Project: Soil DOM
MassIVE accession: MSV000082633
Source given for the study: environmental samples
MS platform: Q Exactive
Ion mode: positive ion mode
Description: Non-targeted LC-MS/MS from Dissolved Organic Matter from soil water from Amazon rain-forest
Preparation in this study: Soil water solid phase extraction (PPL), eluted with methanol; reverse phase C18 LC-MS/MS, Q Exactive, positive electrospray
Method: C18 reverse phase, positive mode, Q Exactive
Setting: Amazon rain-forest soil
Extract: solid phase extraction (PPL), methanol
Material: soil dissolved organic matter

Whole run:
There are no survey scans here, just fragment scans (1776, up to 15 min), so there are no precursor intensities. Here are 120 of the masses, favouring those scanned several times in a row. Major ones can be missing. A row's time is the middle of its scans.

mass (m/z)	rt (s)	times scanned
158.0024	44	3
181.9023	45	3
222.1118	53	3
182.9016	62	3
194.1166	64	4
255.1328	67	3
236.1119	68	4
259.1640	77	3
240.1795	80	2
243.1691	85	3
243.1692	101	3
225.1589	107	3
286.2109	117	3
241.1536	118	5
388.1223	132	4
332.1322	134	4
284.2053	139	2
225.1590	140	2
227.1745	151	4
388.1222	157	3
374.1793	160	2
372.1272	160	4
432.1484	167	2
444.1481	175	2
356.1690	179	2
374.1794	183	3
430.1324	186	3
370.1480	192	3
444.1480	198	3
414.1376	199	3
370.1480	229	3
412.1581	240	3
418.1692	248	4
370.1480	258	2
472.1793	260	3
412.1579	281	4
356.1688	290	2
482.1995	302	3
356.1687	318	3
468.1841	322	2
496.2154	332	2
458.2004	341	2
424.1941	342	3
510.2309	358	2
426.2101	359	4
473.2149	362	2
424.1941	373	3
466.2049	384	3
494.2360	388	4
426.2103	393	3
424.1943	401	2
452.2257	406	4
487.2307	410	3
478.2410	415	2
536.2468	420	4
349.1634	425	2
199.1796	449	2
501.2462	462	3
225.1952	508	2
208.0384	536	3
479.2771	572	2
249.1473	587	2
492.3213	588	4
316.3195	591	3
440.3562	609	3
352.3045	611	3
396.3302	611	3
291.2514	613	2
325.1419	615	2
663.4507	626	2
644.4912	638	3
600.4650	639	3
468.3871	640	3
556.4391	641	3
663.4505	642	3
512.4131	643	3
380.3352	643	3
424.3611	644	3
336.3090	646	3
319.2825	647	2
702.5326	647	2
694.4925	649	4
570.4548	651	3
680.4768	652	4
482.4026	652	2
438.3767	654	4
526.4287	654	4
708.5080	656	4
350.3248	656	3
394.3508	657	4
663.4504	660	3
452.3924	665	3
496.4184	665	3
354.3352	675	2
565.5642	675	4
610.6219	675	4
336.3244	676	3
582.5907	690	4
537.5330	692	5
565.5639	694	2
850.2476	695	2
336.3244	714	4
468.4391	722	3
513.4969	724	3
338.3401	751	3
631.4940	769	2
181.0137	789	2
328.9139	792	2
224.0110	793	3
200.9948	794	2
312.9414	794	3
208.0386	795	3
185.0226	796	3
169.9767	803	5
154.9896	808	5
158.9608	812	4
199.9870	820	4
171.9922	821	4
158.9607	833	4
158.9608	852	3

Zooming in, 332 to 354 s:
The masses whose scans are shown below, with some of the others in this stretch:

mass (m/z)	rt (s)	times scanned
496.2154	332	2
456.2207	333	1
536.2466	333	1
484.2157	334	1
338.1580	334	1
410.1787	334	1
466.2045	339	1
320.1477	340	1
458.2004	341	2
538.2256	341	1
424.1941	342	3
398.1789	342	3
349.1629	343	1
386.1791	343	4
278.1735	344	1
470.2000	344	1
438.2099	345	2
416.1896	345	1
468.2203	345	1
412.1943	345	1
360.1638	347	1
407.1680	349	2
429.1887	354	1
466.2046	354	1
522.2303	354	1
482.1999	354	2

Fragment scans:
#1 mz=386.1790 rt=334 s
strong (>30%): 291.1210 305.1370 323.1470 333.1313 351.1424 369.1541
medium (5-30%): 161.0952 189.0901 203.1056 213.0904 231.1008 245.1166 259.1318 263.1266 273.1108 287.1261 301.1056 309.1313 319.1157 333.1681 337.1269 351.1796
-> Ion C18H28NO8+, likely [M+NH4]+ of C18H24O8; structure open. (p = 0.97).
Peak formulas, by exact mass: m/z 161.0952 C11H13O+; m/z 189.0901 C12H13O2+; m/z 203.1056 C13H15O2+; m/z 245.1166 C15H17O3+; m/z 259.1318 C16H19O3+; m/z 263.1266 C15H19O4+; m/z 273.1108 C16H17O4+; m/z 287.1261 C17H19O4+; m/z 291.1210 C16H19O5+; m/z 301.1056 C17H17O5+; m/z 305.1370 C17H21O5+; m/z 309.1313 C16H21O6+; m/z 319.1157 C17H19O6+; m/z 323.1470 C17H23O6+; m/z 333.1313 C18H21O6+; m/z 337.1269 C17H21O7+; m/z 351.1424 C18H23O7+; m/z 369.1541 C18H25O8+

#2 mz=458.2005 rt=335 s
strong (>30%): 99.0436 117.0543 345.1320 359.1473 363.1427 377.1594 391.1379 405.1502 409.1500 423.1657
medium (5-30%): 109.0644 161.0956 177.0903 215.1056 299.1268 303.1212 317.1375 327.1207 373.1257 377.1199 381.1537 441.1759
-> Ion C21H32NO10+, likely [M+NH4]+ of C21H28O10; structure open. (p = 0.94).
Peak formulas, by exact mass: m/z 99.0436 C5H7O2+; m/z 109.0644 C7H9O+; m/z 117.0543 C5H9O3+; m/z 161.0956 C11H13O+; m/z 177.0903 C11H13O2+; m/z 215.1056 C14H15O2+; m/z 299.1268 C18H19O4+; m/z 317.1375 C18H21O5+; m/z 327.1207 C19H19O5+; m/z 345.1320 C19H21O6+; m/z 359.1473 C20H23O6+; m/z 363.1427 C19H23O7+; m/z 373.1257 C20H21O7+; m/z 377.1199 C19H21O8+; m/z 377.1594 C20H25O7+; m/z 381.1537 C19H25O8+; m/z 391.1379 C20H23O8+

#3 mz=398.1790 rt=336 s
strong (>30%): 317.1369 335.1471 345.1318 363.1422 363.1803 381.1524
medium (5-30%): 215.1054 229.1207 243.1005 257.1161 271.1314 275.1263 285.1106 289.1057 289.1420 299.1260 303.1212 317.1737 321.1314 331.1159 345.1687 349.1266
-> Ion C19H28NO8+, likely [M+NH4]+ of C19H24O8; structure open. (p = 0.97).
Peak formulas, by exact mass: m/z 215.1054 C14H15O2+; m/z 229.1207 C15H17O2+; m/z 257.1161 C16H17O3+; m/z 271.1314 C17H19O3+; m/z 275.1263 C16H19O4+; m/z 285.1106 C17H17O4+; m/z 289.1057 C16H17O5+; m/z 289.1420 C17H21O4+; m/z 299.1260 C18H19O4+; m/z 303.1212 C17H19O5+; m/z 317.1369 C18H21O5+; m/z 321.1314 C17H21O6+; m/z 331.1159 C18H19O6+; m/z 335.1471 C18H23O6+; m/z 345.1318 C19H21O6+; m/z 349.1266 C18H21O7+; m/z 363.1422 C19H23O7+; m/z 381.1524 C19H25O8+

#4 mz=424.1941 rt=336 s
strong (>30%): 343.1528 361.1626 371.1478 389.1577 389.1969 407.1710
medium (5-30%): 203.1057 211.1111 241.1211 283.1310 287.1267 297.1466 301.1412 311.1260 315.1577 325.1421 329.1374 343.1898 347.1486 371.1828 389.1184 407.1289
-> Ion C21H30NO8+, likely [M+NH4]+ of C21H26O8; structure open. (p = 0.92).
Peak formulas, by exact mass: m/z 203.1057 C13H15O2+; m/z 211.1111 C15H15O+; m/z 241.1211 C16H17O2+; m/z 283.1310 C18H19O3+; m/z 287.1267 C17H19O4+; m/z 297.1466 C19H21O3+; m/z 301.1412 C18H21O4+; m/z 311.1260 C19H19O4+; m/z 315.1577 C19H23O4+; m/z 325.1421 C20H21O4+; m/z 329.1374 C19H21O5+; m/z 343.1528 C20H23O5+; m/z 347.1486 C19H23O6+; m/z 361.1626 C20H25O6+; m/z 371.1478 C21H23O6+; m/z 389.1577 C21H25O7+

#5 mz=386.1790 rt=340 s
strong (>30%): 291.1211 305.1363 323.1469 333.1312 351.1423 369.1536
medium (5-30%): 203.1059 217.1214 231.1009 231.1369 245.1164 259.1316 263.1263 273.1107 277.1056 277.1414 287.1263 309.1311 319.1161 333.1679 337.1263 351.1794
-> Ion C18H28NO8+, likely [M+NH4]+ of C18H24O8; structure open. (p = 0.97).
Peak formulas, by exact mass: m/z 203.1059 C13H15O2+; m/z 217.1214 C14H17O2+; m/z 231.1369 C15H19O2+; m/z 245.1164 C15H17O3+; m/z 259.1316 C16H19O3+; m/z 263.1263 C15H19O4+; m/z 273.1107 C16H17O4+; m/z 277.1056 C15H17O5+; m/z 277.1414 C16H21O4+; m/z 287.1263 C17H19O4+; m/z 291.1211 C16H19O5+; m/z 305.1363 C17H21O5+; m/z 309.1311 C16H21O6+; m/z 319.1161 C17H19O6+; m/z 323.1469 C17H23O6+; m/z 333.1312 C18H21O6+; m/z 337.1263 C17H21O7+; m/z 351.1423 C18H23O7+; m/z 369.1536 C18H25O8+

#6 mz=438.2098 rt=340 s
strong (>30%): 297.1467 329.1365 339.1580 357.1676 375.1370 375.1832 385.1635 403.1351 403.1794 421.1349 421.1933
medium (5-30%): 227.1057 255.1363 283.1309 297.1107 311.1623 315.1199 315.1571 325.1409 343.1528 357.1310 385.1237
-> Ion C22H32NO8+, likely [M+NH4]+ of C22H28O8; structure open. (p = 0.86).
Peak formulas, by exact mass: m/z 227.1057 C15H15O2+; m/z 255.1363 C17H19O2+; m/z 297.1467 C19H21O3+; m/z 311.1623 C20H23O3+; m/z 315.1571 C19H23O4+; m/z 325.1409 C20H21O4+; m/z 329.1365 C19H21O5+; m/z 339.1580 C21H23O4+; m/z 343.1528 C20H23O5+; m/z 357.1310 C20H21O6+; m/z 357.1676 C21H25O5+; m/z 385.1635 C22H25O6+

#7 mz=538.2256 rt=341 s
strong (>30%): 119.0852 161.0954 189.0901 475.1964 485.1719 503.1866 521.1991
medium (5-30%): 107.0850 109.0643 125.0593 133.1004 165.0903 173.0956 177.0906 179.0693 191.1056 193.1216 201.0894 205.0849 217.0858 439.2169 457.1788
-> Tentative composition C26H36NO11+. (p = 0.81).
Peak formulas, by exact mass: m/z 107.0850 C8H11+; m/z 109.0643 C7H9O+; m/z 119.0852 C9H11+; m/z 125.0593 C7H9O2+; m/z 133.1004 C10H13+; m/z 161.0954 C11H13O+; m/z 165.0903 C10H13O2+; m/z 173.0956 C12H13O+; m/z 177.0906 C11H13O2+; m/z 179.0693 C10H11O3+; m/z 189.0901 C12H13O2+; m/z 191.1056 C12H15O2+; m/z 193.1216 C12H17O2+; m/z 201.0894 C13H13O2+; m/z 205.0849 C12H13O3+; m/z 217.0858 C13H13O3+; m/z 439.2169 C22H33NO8+•; m/z 475.1964 C25H31O9+; m/z 521.1991 C26H33O11+
Ranked candidates for C26H32O11 [M+NH4]+: 8% CC(C)(O)C1CC(=O)C2(C)C(CCC3(C)C(C4=CC(O)OC4=O)OC(=O)C4OC432)C12COC(=O)CC2O; 7% CC1(C)OC(=O)CC(O)C2(C)C1CC(=O)C1(C)C2C(O)CC2(C)C(C3=CC(O)OC3=O)OC(=O)C3OC321; 85% other

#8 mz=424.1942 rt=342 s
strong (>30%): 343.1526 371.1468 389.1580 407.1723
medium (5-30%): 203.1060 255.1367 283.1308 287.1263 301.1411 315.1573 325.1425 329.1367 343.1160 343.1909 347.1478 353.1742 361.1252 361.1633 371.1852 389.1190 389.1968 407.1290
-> Ion C21H30NO8+, likely [M+NH4]+ of C21H26O8; structure open. (p = 0.92).
Peak formulas, by exact mass: m/z 203.1060 C13H15O2+; m/z 255.1367 C17H19O2+; m/z 283.1308 C18H19O3+; m/z 287.1263 C17H19O4+; m/z 301.1411 C18H21O4+; m/z 315.1573 C19H23O4+; m/z 325.1425 C20H21O4+; m/z 329.1367 C19H21O5+; m/z 343.1160 C19H19O6+; m/z 343.1526 C20H23O5+; m/z 347.1478 C19H23O6+; m/z 361.1252 C19H21O7+; m/z 361.1633 C20H25O6+; m/z 371.1468 C21H23O6+; m/z 389.1580 C21H25O7+

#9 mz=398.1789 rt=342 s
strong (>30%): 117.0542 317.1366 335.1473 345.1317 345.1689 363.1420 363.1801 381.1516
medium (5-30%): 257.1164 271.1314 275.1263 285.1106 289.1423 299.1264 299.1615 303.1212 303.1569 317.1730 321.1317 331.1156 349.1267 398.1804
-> Ion C19H28NO8+, likely [M+NH4]+ of C19H24O8; structure open. (p = 0.97).
Peak formulas, by exact mass: m/z 117.0542 C5H9O3+; m/z 257.1164 C16H17O3+; m/z 271.1314 C17H19O3+; m/z 275.1263 C16H19O4+; m/z 285.1106 C17H17O4+; m/z 289.1423 C17H21O4+; m/z 299.1264 C18H19O4+; m/z 303.1212 C17H19O5+; m/z 303.1569 C18H23O4+; m/z 317.1366 C18H21O5+; m/z 321.1317 C17H21O6+; m/z 331.1156 C18H19O6+; m/z 335.1473 C18H23O6+; m/z 345.1317 C19H21O6+; m/z 349.1267 C18H21O7+; m/z 363.1420 C19H23O7+; m/z 381.1516 C19H25O8+; m/z 398.1804 precursor

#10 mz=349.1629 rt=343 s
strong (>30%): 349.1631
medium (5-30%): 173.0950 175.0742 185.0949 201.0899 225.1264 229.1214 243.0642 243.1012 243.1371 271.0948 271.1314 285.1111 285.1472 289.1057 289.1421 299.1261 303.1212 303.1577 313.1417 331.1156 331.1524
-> Ion C19H25O6+, likely [M+H]+ of C19H24O6; structure open. (p = 0.83).
Peak formulas, by exact mass: m/z 173.0950 C12H13O+; m/z 175.0742 C11H11O2+; m/z 185.0949 C13H13O+; m/z 201.0899 C13H13O2+; m/z 225.1264 C16H17O+; m/z 229.1214 C15H17O2+; m/z 243.1012 C15H15O3+; m/z 243.1371 C16H19O2+; m/z 271.0948 C16H15O4+; m/z 271.1314 C17H19O3+; m/z 285.1111 C17H17O4+; m/z 285.1472 C18H21O3+; m/z 289.1057 C16H17O5+; m/z 289.1421 C17H21O4+; m/z 299.1261 C18H19O4+; m/z 303.1212 C17H19O5+; m/z 303.1577 C18H23O4+; m/z 313.1417 C19H21O4+; m/z 331.1524 C19H23O5+; m/z 349.1631 precursor

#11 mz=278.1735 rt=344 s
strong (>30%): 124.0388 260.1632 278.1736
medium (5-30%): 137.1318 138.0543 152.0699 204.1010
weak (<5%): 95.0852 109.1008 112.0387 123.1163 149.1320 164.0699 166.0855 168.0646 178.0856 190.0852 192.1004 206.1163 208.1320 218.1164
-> Ion C16H24NO3+, likely [M+H]+ of C16H23NO3; structure open. (p = 0.99).
Peak formulas, by exact mass: m/z 109.1008 C8H13+; m/z 112.0387 C5H6NO2+; m/z 123.1163 C9H15+; m/z 124.0388 C6H6NO2+; m/z 137.1318 C10H17+; m/z 138.0543 C7H8NO2+; m/z 152.0699 C8H10NO2+; m/z 166.0855 C9H12NO2+; m/z 190.0852 C11H12NO2+; m/z 204.1010 C12H14NO2+; m/z 218.1164 C13H16NO2+; m/z 260.1632 C16H22NO2+; m/z 278.1736 precursor

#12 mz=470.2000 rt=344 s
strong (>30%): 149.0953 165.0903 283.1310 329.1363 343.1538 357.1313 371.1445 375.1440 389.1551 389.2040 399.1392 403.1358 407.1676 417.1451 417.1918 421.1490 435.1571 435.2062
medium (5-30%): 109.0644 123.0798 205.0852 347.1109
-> Tentative composition C22H32NO10+. (p = 0.86).
Peak formulas, by exact mass: m/z 109.0644 C7H9O+; m/z 123.0798 C8H11O+; m/z 149.0953 C10H13O+; m/z 165.0903 C10H13O2+; m/z 205.0852 C12H13O3+; m/z 329.1363 C19H21O5+; m/z 343.1538 C20H23O5+; m/z 357.1313 C20H21O6+; m/z 403.1358 C21H23O8+; m/z 407.1676 C21H27O8+; m/z 421.1490 C21H25O9+

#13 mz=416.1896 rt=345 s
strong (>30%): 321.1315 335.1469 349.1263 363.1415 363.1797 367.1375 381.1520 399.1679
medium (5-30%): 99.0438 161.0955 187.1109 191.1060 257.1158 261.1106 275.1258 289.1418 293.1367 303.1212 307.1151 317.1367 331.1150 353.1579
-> Ion C19H30NO9+, likely [M+NH4]+ of C19H26O9; structure open. (p = 0.93).
Peak formulas, by exact mass: m/z 99.0438 C5H7O2+; m/z 161.0955 C11H13O+; m/z 187.1109 C13H15O+; m/z 191.1060 C12H15O2+; m/z 257.1158 C16H17O3+; m/z 275.1258 C16H19O4+; m/z 289.1418 C17H21O4+; m/z 293.1367 C16H21O5+; m/z 303.1212 C17H19O5+; m/z 307.1151 C16H19O6+; m/z 317.1367 C18H21O5+; m/z 321.1315 C17H21O6+; m/z 331.1150 C18H19O6+; m/z 335.1469 C18H23O6+; m/z 349.1263 C18H21O7+; m/z 353.1579 C18H25O7+; m/z 363.1415 C19H23O7+; m/z 367.1375 C18H23O8+; m/z 381.1520 C19H25O8+

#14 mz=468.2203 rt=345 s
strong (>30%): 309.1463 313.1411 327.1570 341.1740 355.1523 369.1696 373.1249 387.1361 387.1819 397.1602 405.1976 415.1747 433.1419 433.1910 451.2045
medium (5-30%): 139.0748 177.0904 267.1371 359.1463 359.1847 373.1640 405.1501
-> Ion formula C23H34NO9+; adduct and structure open. (p = 0.97).
Peak formulas, by exact mass: m/z 139.0748 C8H11O2+; m/z 177.0904 C11H13O2+; m/z 309.1463 C20H21O3+; m/z 327.1570 C20H23O4+; m/z 341.1740 C21H25O4+; m/z 355.1523 C21H23O5+; m/z 359.1463 C20H23O6+; m/z 359.1847 C21H27O5+; m/z 369.1696 C22H25O5+; m/z 373.1640 C21H25O6+; m/z 405.1976 C18H31NO9+•; m/z 415.1747 C23H27O7+

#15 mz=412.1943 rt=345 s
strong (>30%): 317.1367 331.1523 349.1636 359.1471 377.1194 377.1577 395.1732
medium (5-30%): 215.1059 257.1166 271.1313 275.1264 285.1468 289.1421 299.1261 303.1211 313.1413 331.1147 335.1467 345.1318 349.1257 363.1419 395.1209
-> Ion C20H30NO8+, likely [M+NH4]+ of C20H26O8; structure open. A better scan would help confirm this. (p = 0.93).
Peak formulas, by exact mass: m/z 215.1059 C14H15O2+; m/z 271.1313 C17H19O3+; m/z 275.1264 C16H19O4+; m/z 285.1468 C18H21O3+; m/z 289.1421 C17H21O4+; m/z 299.1261 C18H19O4+; m/z 303.1211 C17H19O5+; m/z 313.1413 C19H21O4+; m/z 317.1367 C18H21O5+; m/z 331.1147 C18H19O6+; m/z 331.1523 C19H23O5+; m/z 335.1467 C18H23O6+; m/z 345.1318 C19H21O6+; m/z 349.1257 C18H21O7+; m/z 349.1636 C19H25O6+; m/z 359.1471 C20H23O6+; m/z 363.1419 C19H23O7+; m/z 377.1577 C20H25O7+

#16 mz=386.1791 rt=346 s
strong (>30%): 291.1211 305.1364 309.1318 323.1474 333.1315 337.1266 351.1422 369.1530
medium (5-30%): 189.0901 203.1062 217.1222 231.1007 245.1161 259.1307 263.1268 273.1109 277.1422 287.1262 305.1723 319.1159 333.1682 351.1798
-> Ion C18H28NO8+, likely [M+NH4]+ of C18H24O8; structure open. (p = 0.97).
Peak formulas, by exact mass: m/z 189.0901 C12H13O2+; m/z 203.1062 C13H15O2+; m/z 217.1222 C14H17O2+; m/z 245.1161 C15H17O3+; m/z 259.1307 C16H19O3+; m/z 263.1268 C15H19O4+; m/z 273.1109 C16H17O4+; m/z 277.1422 C16H21O4+; m/z 287.1262 C17H19O4+; m/z 291.1211 C16H19O5+; m/z 305.1364 C17H21O5+; m/z 309.1318 C16H21O6+; m/z 319.1159 C17H19O6+; m/z 323.1474 C17H23O6+; m/z 333.1315 C18H21O6+; m/z 337.1266 C17H21O7+; m/z 351.1422 C18H23O7+; m/z 369.1530 C18H25O8+

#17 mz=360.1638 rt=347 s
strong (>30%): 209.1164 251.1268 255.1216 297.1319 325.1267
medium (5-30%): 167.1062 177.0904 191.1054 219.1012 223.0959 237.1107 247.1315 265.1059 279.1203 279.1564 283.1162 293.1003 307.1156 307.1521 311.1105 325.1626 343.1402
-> Ion C16H26NO8+, likely [M+NH4]+ of C16H22O8; structure open. (p = 0.99).
Peak formulas, by exact mass: m/z 167.1062 C10H15O2+; m/z 177.0904 C11H13O2+; m/z 191.1054 C12H15O2+; m/z 209.1164 C12H17O3+; m/z 219.1012 C13H15O3+; m/z 223.0959 C12H15O4+; m/z 237.1107 C13H17O4+; m/z 247.1315 C15H19O3+; m/z 251.1268 C14H19O4+; m/z 255.1216 C13H19O5+; m/z 265.1059 C14H17O5+; m/z 279.1203 C15H19O5+; m/z 283.1162 C14H19O6+; m/z 293.1003 C15H17O6+; m/z 297.1319 C15H21O6+; m/z 307.1156 C16H19O6+; m/z 311.1105 C15H19O7+; m/z 325.1267 C16H21O7+

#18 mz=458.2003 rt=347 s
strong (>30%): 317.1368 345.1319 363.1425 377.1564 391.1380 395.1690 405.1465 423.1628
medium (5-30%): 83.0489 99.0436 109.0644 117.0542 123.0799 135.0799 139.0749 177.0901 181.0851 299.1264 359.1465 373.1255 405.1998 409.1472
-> Ion C21H32NO10+, likely [M+NH4]+ of C21H28O10; structure open. (p = 0.95).
Peak formulas, by exact mass: m/z 83.0489 C5H7O+; m/z 99.0436 C5H7O2+; m/z 109.0644 C7H9O+; m/z 117.0542 C5H9O3+; m/z 123.0799 C8H11O+; m/z 135.0799 C9H11O+; m/z 139.0749 C8H11O2+; m/z 177.0901 C11H13O2+; m/z 181.0851 C10H13O3+; m/z 299.1264 C18H19O4+; m/z 317.1368 C18H21O5+; m/z 345.1319 C19H21O6+; m/z 359.1465 C20H23O6+; m/z 363.1425 C19H23O7+; m/z 373.1255 C20H21O7+; m/z 377.1564 C20H25O7+; m/z 391.1380 C20H23O8+; m/z 395.1690 C20H27O8+; m/z 409.1472 C20H25O9+; m/z 423.1628 C21H27O9+

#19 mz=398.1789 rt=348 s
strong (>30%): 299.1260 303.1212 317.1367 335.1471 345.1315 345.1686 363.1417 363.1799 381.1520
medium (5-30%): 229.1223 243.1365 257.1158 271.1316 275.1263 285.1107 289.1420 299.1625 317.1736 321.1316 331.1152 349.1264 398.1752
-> Ion C19H28NO8+, likely [M+NH4]+ of C19H24O8; structure open. (p = 0.94).
Peak formulas, by exact mass: m/z 229.1223 C15H17O2+; m/z 243.1365 C16H19O2+; m/z 257.1158 C16H17O3+; m/z 271.1316 C17H19O3+; m/z 275.1263 C16H19O4+; m/z 285.1107 C17H17O4+; m/z 289.1420 C17H21O4+; m/z 299.1260 C18H19O4+; m/z 303.1212 C17H19O5+; m/z 317.1367 C18H21O5+; m/z 321.1316 C17H21O6+; m/z 331.1152 C18H19O6+; m/z 335.1471 C18H23O6+; m/z 345.1315 C19H21O6+; m/z 349.1264 C18H21O7+; m/z 363.1417 C19H23O7+; m/z 381.1520 C19H25O8+; m/z 398.1752 precursor

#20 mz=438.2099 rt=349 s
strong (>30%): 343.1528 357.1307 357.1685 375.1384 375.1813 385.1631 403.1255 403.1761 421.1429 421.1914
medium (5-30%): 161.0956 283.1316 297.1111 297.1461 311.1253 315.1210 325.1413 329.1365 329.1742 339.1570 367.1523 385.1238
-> Ion C22H32NO8+, likely [M+NH4]+ of C22H28O8; structure open. (p = 0.92).
Peak formulas, by exact mass: m/z 161.0956 C11H13O+; m/z 297.1461 C19H21O3+; m/z 311.1253 C19H19O4+; m/z 325.1413 C20H21O4+; m/z 329.1365 C19H21O5+; m/z 329.1742 C20H25O4+; m/z 339.1570 C21H23O4+; m/z 343.1528 C20H23O5+; m/z 357.1307 C20H21O6+; m/z 357.1685 C21H25O5+; m/z 367.1523 C22H23O5+; m/z 385.1631 C22H25O6+

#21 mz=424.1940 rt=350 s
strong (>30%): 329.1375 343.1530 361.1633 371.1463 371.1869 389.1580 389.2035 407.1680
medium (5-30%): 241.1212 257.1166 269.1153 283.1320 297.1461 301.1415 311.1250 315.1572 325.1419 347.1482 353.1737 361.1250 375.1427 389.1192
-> Ion C21H30NO8+, likely [M+NH4]+ of C21H26O8; structure open. (p = 0.93).
Peak formulas, by exact mass: m/z 241.1212 C16H17O2+; m/z 257.1166 C16H17O3+; m/z 283.1320 C18H19O3+; m/z 297.1461 C19H21O3+; m/z 301.1415 C18H21O4+; m/z 315.1572 C19H23O4+; m/z 325.1419 C20H21O4+; m/z 329.1375 C19H21O5+; m/z 343.1530 C20H23O5+; m/z 347.1482 C19H23O6+; m/z 361.1250 C19H21O7+; m/z 361.1633 C20H25O6+; m/z 371.1463 C21H23O6+; m/z 375.1427 C20H23O7+; m/z 389.1580 C21H25O7+; m/z 407.1680 C21H27O8+

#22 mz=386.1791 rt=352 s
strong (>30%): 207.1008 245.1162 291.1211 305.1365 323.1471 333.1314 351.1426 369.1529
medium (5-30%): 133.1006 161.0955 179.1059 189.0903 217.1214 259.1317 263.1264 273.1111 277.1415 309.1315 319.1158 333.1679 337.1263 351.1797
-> Ion C18H28NO8+, likely [M+NH4]+ of C18H24O8; structure open. (p = 0.96).
Peak formulas, by exact mass: m/z 133.1006 C10H13+; m/z 161.0955 C11H13O+; m/z 179.1059 C11H15O2+; m/z 189.0903 C12H13O2+; m/z 207.1008 C12H15O3+; m/z 217.1214 C14H17O2+; m/z 245.1162 C15H17O3+; m/z 259.1317 C16H19O3+; m/z 263.1264 C15H19O4+; m/z 273.1111 C16H17O4+; m/z 277.1415 C16H21O4+; m/z 291.1211 C16H19O5+; m/z 305.1365 C17H21O5+; m/z 309.1315 C16H21O6+; m/z 319.1158 C17H19O6+; m/z 323.1471 C17H23O6+; m/z 333.1314 C18H21O6+; m/z 337.1263 C17H21O7+; m/z 351.1426 C18H23O7+; m/z 369.1529 C18H25O8+

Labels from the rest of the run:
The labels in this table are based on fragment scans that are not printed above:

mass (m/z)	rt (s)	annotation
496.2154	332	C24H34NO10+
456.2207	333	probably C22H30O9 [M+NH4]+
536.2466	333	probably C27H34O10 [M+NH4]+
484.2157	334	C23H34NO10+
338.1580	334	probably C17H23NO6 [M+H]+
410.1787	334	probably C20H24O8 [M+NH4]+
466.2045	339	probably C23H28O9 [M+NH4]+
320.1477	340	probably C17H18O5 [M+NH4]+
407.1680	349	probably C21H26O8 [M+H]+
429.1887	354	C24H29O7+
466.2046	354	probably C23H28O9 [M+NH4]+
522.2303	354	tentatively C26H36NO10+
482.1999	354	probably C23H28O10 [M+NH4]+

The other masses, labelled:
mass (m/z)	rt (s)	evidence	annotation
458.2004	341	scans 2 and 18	probably C21H28O10 [M+NH4]+
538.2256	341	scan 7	tentatively C26H36NO11+
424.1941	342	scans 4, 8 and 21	probably C21H26O8 [M+NH4]+
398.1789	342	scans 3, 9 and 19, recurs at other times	probably C19H24O8 [M+NH4]+ (perhaps background, or a peak's tail)
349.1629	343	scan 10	probably C19H24O6 [M+H]+
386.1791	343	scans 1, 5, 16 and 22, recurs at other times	probably C18H24O8 [M+NH4]+ (perhaps background, or a peak's tail)
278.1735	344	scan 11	probably C16H23NO3 [M+H]+
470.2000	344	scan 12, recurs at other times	tentatively C22H32NO10+ (perhaps background, or a peak's tail)
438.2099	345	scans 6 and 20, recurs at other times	probably C22H28O8 [M+NH4]+ (perhaps background, or a peak's tail)
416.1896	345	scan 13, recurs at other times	probably C19H26O9 [M+NH4]+ (perhaps background, or a peak's tail)
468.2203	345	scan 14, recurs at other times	C23H34NO9+ (perhaps background, or a peak's tail)
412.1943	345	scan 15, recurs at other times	probably C20H26O8 [M+NH4]+ (perhaps background, or a peak's tail)
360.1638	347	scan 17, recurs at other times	probably C16H22O8 [M+NH4]+ (perhaps background, or a peak's tail)